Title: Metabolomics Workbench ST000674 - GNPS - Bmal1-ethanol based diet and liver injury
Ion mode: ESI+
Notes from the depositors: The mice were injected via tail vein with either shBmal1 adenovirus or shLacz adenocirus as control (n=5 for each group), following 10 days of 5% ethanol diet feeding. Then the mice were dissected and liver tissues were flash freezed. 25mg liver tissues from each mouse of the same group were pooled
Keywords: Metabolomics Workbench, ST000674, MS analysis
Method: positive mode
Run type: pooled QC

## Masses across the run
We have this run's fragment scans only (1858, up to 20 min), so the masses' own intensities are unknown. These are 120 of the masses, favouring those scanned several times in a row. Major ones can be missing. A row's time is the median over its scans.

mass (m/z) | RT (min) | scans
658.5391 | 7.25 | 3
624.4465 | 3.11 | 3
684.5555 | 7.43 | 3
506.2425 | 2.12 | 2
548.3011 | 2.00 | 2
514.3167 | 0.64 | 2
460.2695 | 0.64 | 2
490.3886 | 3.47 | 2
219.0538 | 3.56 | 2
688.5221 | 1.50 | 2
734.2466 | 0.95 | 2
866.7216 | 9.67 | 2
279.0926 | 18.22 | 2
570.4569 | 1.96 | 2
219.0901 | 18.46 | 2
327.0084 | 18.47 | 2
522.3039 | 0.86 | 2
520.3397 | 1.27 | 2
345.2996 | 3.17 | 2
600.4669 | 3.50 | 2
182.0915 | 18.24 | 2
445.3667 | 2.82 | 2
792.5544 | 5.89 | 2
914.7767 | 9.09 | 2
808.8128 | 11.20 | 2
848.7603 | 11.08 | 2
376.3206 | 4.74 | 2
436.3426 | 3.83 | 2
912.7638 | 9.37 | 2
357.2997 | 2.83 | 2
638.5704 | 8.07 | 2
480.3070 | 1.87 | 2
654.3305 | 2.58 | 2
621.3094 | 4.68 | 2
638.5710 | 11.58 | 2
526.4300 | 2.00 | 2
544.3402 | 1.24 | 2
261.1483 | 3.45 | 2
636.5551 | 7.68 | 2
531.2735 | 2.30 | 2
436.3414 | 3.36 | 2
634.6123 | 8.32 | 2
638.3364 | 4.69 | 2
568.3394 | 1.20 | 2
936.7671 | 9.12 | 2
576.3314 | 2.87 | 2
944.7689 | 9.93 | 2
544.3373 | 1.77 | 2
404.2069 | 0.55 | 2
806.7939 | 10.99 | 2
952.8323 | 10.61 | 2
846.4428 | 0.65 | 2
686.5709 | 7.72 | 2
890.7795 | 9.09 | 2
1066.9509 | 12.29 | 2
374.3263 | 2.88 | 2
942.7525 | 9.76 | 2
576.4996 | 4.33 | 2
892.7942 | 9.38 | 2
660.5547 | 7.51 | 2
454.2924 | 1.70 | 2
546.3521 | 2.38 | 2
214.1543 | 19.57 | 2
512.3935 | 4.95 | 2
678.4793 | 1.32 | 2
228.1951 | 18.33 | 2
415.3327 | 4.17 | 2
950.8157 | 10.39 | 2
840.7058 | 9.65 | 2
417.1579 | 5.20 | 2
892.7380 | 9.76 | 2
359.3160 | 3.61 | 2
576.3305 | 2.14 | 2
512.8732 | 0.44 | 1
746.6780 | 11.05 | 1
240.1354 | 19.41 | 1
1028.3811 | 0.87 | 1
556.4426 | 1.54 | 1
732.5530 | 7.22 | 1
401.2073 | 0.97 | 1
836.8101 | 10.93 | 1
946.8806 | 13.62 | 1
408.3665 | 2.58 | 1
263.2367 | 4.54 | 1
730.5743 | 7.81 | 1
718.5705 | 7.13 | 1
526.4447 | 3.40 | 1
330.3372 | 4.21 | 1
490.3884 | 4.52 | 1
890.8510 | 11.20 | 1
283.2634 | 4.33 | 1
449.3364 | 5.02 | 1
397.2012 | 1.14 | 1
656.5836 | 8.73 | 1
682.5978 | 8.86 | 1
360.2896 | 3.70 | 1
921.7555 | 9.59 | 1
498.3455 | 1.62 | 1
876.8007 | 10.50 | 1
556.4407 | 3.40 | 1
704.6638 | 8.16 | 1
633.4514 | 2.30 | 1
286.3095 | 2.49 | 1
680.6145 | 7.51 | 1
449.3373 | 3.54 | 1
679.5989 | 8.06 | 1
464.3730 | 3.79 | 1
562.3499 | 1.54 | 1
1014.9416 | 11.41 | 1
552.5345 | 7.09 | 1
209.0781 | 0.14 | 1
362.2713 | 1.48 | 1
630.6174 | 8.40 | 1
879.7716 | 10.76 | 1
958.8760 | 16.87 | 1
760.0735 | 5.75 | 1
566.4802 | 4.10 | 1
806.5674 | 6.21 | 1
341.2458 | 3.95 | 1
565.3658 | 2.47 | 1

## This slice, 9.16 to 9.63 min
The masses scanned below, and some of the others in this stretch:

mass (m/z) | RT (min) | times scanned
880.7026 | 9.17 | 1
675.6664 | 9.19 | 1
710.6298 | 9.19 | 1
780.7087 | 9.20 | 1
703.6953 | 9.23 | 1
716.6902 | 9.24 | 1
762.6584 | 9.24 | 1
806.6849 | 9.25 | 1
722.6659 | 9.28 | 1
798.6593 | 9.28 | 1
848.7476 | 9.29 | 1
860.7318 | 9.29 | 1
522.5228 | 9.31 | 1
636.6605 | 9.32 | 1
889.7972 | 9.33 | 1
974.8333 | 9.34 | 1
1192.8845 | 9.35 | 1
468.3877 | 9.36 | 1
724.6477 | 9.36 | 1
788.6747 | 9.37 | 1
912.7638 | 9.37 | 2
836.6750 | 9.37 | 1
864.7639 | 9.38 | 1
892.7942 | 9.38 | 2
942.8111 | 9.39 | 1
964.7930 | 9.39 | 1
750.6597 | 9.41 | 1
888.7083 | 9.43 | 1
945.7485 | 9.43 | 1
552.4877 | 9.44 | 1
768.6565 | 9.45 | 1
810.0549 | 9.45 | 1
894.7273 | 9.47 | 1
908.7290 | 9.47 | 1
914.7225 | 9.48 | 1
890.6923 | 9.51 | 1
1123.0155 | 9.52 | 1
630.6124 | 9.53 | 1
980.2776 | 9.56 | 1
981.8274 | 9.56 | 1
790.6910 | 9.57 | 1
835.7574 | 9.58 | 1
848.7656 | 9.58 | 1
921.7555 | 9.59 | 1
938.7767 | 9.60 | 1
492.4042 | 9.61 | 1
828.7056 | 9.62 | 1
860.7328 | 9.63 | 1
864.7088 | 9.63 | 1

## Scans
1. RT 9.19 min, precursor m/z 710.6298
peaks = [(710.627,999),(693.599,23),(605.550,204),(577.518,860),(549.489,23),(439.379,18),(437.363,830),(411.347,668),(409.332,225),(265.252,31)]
[M+NH4]+ of TG 40:1, C43H80O6 (rule-based lipid annotation). Only the total of carbons and double bonds is known.
Annotated peaks: 409.332 = C25H45O4+ | 411.347 = C25H47O4+ | 437.363 = C27H49O4+ | 577.518 = C37H69O4+ | 605.550 = C39H73O4+ | 710.627 = C43H84NO6+ (precursor)

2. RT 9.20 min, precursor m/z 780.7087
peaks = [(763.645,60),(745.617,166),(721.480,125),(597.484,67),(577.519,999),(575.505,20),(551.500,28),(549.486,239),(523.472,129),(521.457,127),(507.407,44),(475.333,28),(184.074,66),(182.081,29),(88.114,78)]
Ion formula probably C48H94NO6+.
Annotated peaks: 521.457 = C33H61O4+ | 523.472 = C33H63O4+ | 549.486 = C35H65O4+ | 577.519 = C37H69O4+

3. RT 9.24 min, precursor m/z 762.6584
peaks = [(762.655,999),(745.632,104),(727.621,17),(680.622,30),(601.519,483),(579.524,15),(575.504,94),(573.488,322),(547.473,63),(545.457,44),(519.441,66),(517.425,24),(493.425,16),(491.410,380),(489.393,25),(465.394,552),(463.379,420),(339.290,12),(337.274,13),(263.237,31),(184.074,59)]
[M+NH4]+ of TG 44:3, C47H84O6 (rule-based lipid annotation).
Annotated peaks: 263.237 = C18H31O+ | 463.379 = C29H51O4+ | 465.394 = C29H53O4+ | 489.393 = C31H53O4+ | 491.410 = C31H55O4+ | 517.425 = C33H57O4+ | 519.441 = C33H59O4+ | 545.457 = C35H61O4+ | 547.473 = C35H63O4+ | 573.488 = C37H65O4+ | 575.504 = C37H67O4+ | 601.519 = C39H69O4+ | 680.622 = C42H82NO5+ (C5H6O lost) | 762.655 = C47H88NO6+ (precursor)

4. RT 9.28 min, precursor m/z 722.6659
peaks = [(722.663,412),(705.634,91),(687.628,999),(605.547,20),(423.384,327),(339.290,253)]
The fragments point to diacylglycerol: DG 18:1_24:1, C45H84O5, [M+NH4]+.
Annotated peaks: 339.290 = C21H39O3+ | 423.384 = C27H51O3+ | 687.628 = C45H83O4+ (H2O + NH3 lost) | 722.663 = C45H88NO5+ (precursor)

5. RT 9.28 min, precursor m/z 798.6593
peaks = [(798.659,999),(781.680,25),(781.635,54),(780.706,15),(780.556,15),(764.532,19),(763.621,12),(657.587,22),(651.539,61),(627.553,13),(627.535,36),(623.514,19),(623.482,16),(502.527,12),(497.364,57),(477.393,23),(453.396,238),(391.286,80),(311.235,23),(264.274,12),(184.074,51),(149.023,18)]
Lipid: TG 47:6 (C50H84O6, [M+NH4]+). Sum composition; the individual chains are not resolved.
Annotated peaks: 149.023 = C8H5O3+ | 391.286 = C24H39O4+ | 453.396 = C28H53O4+ | 477.393 = C30H53O4+ | 497.364 = C32H49O4+ | 627.535 = C41H71O4+ | 651.539 = C43H71O4+ | 781.635 = C50H85O6+ (NH3 lost) | 798.659 = C50H88NO6+ (precursor)

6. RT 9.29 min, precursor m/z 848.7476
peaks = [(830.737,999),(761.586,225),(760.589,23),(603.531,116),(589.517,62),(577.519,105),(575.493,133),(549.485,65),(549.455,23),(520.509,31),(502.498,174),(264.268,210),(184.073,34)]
Ion formula probably C56H98NO4+.
Structure candidates for C56H97NO4 [M+H]+, most likely first: CCC=CCC=CCC=CCC=CCC=CCC=CCCC(=O)OCC(NC(=O)CCCCCCCCCCCCCCC)C(O)C=CCCCCCCCCCCCCC (in silico) 15% | none of these 85%
Annotated peaks: 264.268 = C18H34N+ | 502.498 = C34H64NO+ | 575.493 = C36H65NO4+• | 577.519 = C37H69O4+ | 830.737 = C56H96NO3+ (H2O lost)

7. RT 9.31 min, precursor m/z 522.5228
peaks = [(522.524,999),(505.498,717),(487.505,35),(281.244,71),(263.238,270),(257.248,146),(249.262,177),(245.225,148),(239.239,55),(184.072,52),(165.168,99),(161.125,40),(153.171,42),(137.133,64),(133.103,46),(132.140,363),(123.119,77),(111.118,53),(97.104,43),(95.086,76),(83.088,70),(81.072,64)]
C34H68NO2+; most likely C34H64O2 as [M+NH4]+. No structure assigned.
Structure candidates for C34H64O2 [M+NH4]+, most likely first: Palmityl linoleate, CCCCCC=CCC=CCCCCCCCC(=O)OCCCCCCCCCCCCCCCC 5% | Linoleyl palmitate, CCCCCC=CCC=CCCCCCCCCOC(=O)CCCCCCCCCCCCCCC 4% | none of these 91%
Annotated peaks: 95.086 = C7H11+ | 137.133 = C10H17+ | 257.248 = C16H33O2+ | 263.238 = C18H31O+ | 505.498 = C34H65O2+ (NH3 lost) | 522.524 = C34H68NO2+ (precursor)

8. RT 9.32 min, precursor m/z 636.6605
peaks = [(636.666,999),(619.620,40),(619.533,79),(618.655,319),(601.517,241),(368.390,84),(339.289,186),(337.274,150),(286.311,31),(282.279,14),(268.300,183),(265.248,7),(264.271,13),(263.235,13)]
C42H86NO2+; most likely C42H85NO2 as [M+H]+. No structure assigned.

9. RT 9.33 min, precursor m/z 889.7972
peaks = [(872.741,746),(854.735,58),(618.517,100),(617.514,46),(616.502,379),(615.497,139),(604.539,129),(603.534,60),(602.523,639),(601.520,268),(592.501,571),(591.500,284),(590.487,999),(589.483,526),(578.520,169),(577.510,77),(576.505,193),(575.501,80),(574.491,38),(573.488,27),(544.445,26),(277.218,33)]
Ion formula probably C60H105O4+. Some main peaks are unassigned, so the spectrum may be mixed.

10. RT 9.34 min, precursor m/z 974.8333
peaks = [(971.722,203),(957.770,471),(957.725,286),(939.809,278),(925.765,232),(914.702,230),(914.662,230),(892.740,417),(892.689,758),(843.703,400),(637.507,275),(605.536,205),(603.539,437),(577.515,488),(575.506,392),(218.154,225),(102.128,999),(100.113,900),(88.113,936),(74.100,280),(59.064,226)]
Small ions: 102.128 C6H16N+, 100.113 C6H14N+. Formula: undetermined. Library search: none.

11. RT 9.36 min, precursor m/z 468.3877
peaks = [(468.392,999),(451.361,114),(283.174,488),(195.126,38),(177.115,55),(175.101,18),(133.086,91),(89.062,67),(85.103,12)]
Ion formula probably C24H54NO7+. The call may need more than this one scan.

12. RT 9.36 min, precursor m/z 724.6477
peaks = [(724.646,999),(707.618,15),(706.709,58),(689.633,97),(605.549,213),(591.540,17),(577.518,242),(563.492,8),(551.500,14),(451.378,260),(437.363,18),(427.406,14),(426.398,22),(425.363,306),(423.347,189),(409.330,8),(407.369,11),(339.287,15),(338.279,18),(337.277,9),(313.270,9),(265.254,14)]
Composition C44H86NO6+; not identified further. Likely class: Glycerolipids.
Annotated peaks: 265.254 = C18H33O+ | 423.347 = C26H47O4+ | 425.363 = C26H49O4+ | 437.363 = C27H49O4+ | 451.378 = C28H51O4+ | 577.518 = C37H69O4+ | 605.549 = C39H73O4+ | 689.633 = C44H83NO4+• | 707.618 = C44H83O6+ (NH3 lost) | 724.646 = C44H86NO6+ (precursor)

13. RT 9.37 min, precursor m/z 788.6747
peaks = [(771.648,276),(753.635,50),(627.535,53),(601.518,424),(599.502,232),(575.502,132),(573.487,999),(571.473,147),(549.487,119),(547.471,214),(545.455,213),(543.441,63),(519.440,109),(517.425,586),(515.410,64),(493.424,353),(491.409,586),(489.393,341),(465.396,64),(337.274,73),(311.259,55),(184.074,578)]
Level 3: TG 46:4 | C49H86O6 | [M+NH4]+.
Annotated peaks: 311.259 = C19H35O3+ | 337.274 = C21H37O3+ | 465.396 = C29H53O4+ | 489.393 = C31H53O4+ | 491.409 = C31H55O4+ | 493.424 = C31H57O4+ | 515.410 = C33H55O4+ | 517.425 = C33H57O4+ | 519.440 = C33H59O4+ | 543.441 = C35H59O4+ | 547.471 = C35H63O4+ | 549.487 = C35H65O4+ | 571.473 = C37H63O4+ | 573.487 = C37H65O4+ | 575.502 = C37H67O4+ | 599.502 = C39H67O4+ | 601.518 = C39H69O4+ | 627.535 = C41H71O4+ | 771.648 = C49H87O6+ (NH3 lost)

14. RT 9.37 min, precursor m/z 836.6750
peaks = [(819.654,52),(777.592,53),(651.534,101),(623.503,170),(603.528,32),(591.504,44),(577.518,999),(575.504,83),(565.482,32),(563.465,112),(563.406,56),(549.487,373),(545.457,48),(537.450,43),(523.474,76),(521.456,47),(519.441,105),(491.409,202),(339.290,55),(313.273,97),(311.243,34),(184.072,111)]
Lipid: TG 50:8 (C53H86O6, [M+NH4]+). Only the total of carbons and double bonds is known.
Annotated peaks: 313.273 = C19H37O3+ | 339.290 = C21H39O3+ | 491.409 = C31H55O4+ | 519.441 = C33H59O4+ | 521.456 = C33H61O4+ | 523.474 = C33H63O4+ | 537.450 = C33H61O5+ | 545.457 = C35H61O4+ | 549.487 = C35H65O4+ | 575.504 = C37H67O4+ | 577.518 = C37H69O4+ | 623.503 = C41H67O4+ | 651.534 = C43H71O4+ | 819.654 = C53H87O6+ (NH3 lost)

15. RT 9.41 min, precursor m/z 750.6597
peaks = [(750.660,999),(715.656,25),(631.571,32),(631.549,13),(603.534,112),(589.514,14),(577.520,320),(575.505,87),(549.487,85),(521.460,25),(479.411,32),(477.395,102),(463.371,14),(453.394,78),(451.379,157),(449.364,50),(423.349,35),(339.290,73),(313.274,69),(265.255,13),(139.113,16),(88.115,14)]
[M+NH4]+ of TG 43:2, C46H84O6 (rule-based lipid annotation). Only the total of carbons and double bonds is known.
Annotated peaks: 313.274 = C19H37O3+ | 339.290 = C21H39O3+ | 423.349 = C26H47O4+ | 449.364 = C28H49O4+ | 451.379 = C28H51O4+ | 453.394 = C28H53O4+ | 477.395 = C30H53O4+ | 479.411 = C30H55O4+ | 521.460 = C33H61O4+ | 549.487 = C35H65O4+ | 575.505 = C37H67O4+ | 577.520 = C37H69O4+ | 603.534 = C39H71O4+ | 631.571 = C44H73NO+• | 750.660 = C46H88NO6+ (precursor)

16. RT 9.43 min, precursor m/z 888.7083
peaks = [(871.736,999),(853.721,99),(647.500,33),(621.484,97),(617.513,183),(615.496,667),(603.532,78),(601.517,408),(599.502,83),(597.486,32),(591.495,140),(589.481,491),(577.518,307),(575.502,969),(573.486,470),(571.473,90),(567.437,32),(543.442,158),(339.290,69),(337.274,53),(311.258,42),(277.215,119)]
Composition C57H94NO6+; not identified further.

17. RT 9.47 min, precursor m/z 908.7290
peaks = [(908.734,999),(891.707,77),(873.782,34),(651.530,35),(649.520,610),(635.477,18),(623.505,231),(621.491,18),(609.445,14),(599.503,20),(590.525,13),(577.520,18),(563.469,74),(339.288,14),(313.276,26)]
Composition C55H99NNaO7+; not identified further. Another ion of the same compound would help confirm this.
Annotated peaks: 313.276 = C19H37O3+ | 563.469 = C35H63O5+ | 649.520 = C41H70NaO4+ | 891.707 = C55H96NaO7+ (NH3 lost) | 908.734 = C55H99NNaO7+ (precursor)

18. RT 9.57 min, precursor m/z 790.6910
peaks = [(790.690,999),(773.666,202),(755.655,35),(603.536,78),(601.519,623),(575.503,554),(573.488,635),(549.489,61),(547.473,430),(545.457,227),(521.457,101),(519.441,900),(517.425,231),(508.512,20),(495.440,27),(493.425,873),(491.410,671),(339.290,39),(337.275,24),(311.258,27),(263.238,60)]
Level 3: TG 46:3 | C49H88O6 | [M+NH4]+.
Annotated peaks: 263.238 = C18H31O+ | 339.290 = C21H39O3+ | 491.410 = C31H55O4+ | 493.425 = C31H57O4+ | 517.425 = C33H57O4+ | 519.441 = C33H59O4+ | 521.457 = C33H61O4+ | 545.457 = C35H61O4+ | 547.473 = C35H63O4+ | 549.489 = C35H65O4+ | 573.488 = C37H65O4+ | 575.503 = C37H67O4+ | 601.519 = C39H69O4+ | 603.536 = C39H71O4+ | 773.666 = C49H89O6+ (NH3 lost) | 790.690 = C49H92NO6+ (precursor)

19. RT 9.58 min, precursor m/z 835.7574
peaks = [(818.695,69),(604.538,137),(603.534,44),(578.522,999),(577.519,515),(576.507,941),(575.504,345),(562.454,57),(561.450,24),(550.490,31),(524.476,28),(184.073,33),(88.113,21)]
Ion formula probably C52H100NO6+. The selected precursor is its M+1 isotope peak.

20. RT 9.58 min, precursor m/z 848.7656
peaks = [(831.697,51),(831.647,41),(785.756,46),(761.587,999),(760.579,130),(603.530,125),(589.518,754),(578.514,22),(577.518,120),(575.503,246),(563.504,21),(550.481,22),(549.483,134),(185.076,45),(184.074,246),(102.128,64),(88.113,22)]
[M+NH4]+ of TG 50:2, C53H98O6 (rule-based lipid annotation). Sum composition; the individual chains are not resolved.
Annotated peaks: 102.128 = C6H16N+ | 575.503 = C37H67O4+ | 577.518 = C37H69O4+ | 589.518 = C38H69O4+

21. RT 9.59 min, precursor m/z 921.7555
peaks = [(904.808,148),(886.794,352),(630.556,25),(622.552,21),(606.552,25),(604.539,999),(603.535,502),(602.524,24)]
Ion formula probably C57H102NaO7+.

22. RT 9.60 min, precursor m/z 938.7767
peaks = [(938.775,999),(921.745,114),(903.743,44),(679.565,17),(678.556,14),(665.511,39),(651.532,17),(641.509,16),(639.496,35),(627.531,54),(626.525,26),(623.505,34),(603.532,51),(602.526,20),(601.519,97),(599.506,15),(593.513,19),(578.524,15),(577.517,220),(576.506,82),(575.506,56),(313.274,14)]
Composition C57H105NNaO7+; not identified further. Another ion of the same compound would help confirm this.
Annotated peaks: 313.274 = C19H37O3+ | 575.506 = C37H67O4+ | 577.517 = C35H70NaO4+ | 599.506 = C39H67O4+ | 603.532 = C37H72NaO4+ | 623.505 = C39H68NaO4+ | 626.525 = C39H71NaO4+• | 627.531 = C39H72NaO4+ | 639.496 = C39H68NaO5+ | 651.532 = C41H72NaO4+ | 665.511 = C41H70NaO5+ | 679.565 = C43H76NaO4+ | 938.775 = C57H105NNaO7+ (precursor)

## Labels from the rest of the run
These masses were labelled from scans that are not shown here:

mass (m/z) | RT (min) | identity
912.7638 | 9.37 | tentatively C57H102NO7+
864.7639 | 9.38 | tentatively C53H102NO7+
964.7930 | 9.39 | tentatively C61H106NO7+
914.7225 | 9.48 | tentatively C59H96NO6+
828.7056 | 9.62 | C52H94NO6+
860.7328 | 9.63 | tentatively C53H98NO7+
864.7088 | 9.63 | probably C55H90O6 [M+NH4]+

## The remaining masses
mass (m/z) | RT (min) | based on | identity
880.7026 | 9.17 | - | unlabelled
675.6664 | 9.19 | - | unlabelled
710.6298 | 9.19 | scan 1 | TG 40:1, C43H80O6 [M+NH4]+
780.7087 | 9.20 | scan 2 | tentatively C48H94NO6+
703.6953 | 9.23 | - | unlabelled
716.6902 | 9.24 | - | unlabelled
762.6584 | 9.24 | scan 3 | TG 44:3, C47H84O6 [M+NH4]+
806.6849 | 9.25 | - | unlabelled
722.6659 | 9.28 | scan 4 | DG 18:1_24:1, C45H84O5 [M+NH4]+
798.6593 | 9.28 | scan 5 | TG 47:6, C50H84O6 [M+NH4]+
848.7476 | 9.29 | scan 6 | tentatively C56H98NO4+
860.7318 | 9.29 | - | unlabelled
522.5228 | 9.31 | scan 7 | probably C34H64O2 [M+NH4]+
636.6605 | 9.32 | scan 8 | probably C42H85NO2 [M+H]+
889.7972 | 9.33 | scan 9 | tentatively C60H105O4+ (the spectrum may be mixed)
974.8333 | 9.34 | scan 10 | unlabelled
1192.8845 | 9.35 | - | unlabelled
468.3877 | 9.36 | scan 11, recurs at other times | tentatively C24H54NO7+ (perhaps background, or a peak's tail)
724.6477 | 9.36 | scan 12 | C44H86NO6+
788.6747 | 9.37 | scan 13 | TG 46:4, C49H86O6 [M+NH4]+
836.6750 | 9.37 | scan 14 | TG 50:8, C53H86O6 [M+NH4]+
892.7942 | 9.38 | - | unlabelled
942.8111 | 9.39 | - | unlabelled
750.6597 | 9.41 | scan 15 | TG 43:2, C46H84O6 [M+NH4]+
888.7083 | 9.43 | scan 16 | probably C57H94NO6+
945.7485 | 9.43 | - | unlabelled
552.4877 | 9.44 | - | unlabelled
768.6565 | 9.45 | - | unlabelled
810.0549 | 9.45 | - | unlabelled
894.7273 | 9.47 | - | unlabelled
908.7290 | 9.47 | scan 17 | probably C55H99NNaO7+
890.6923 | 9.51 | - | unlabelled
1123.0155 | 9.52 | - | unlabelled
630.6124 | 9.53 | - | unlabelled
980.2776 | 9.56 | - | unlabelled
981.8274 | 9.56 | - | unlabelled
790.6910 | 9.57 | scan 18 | TG 46:3, C49H88O6 [M+NH4]+
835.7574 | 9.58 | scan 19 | perhaps an isotope peak of C52H100NO6+
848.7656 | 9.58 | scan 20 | TG 50:2, C53H98O6 [M+NH4]+
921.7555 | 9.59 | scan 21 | tentatively C57H102NaO7+
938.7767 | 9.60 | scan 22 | probably C57H105NNaO7+
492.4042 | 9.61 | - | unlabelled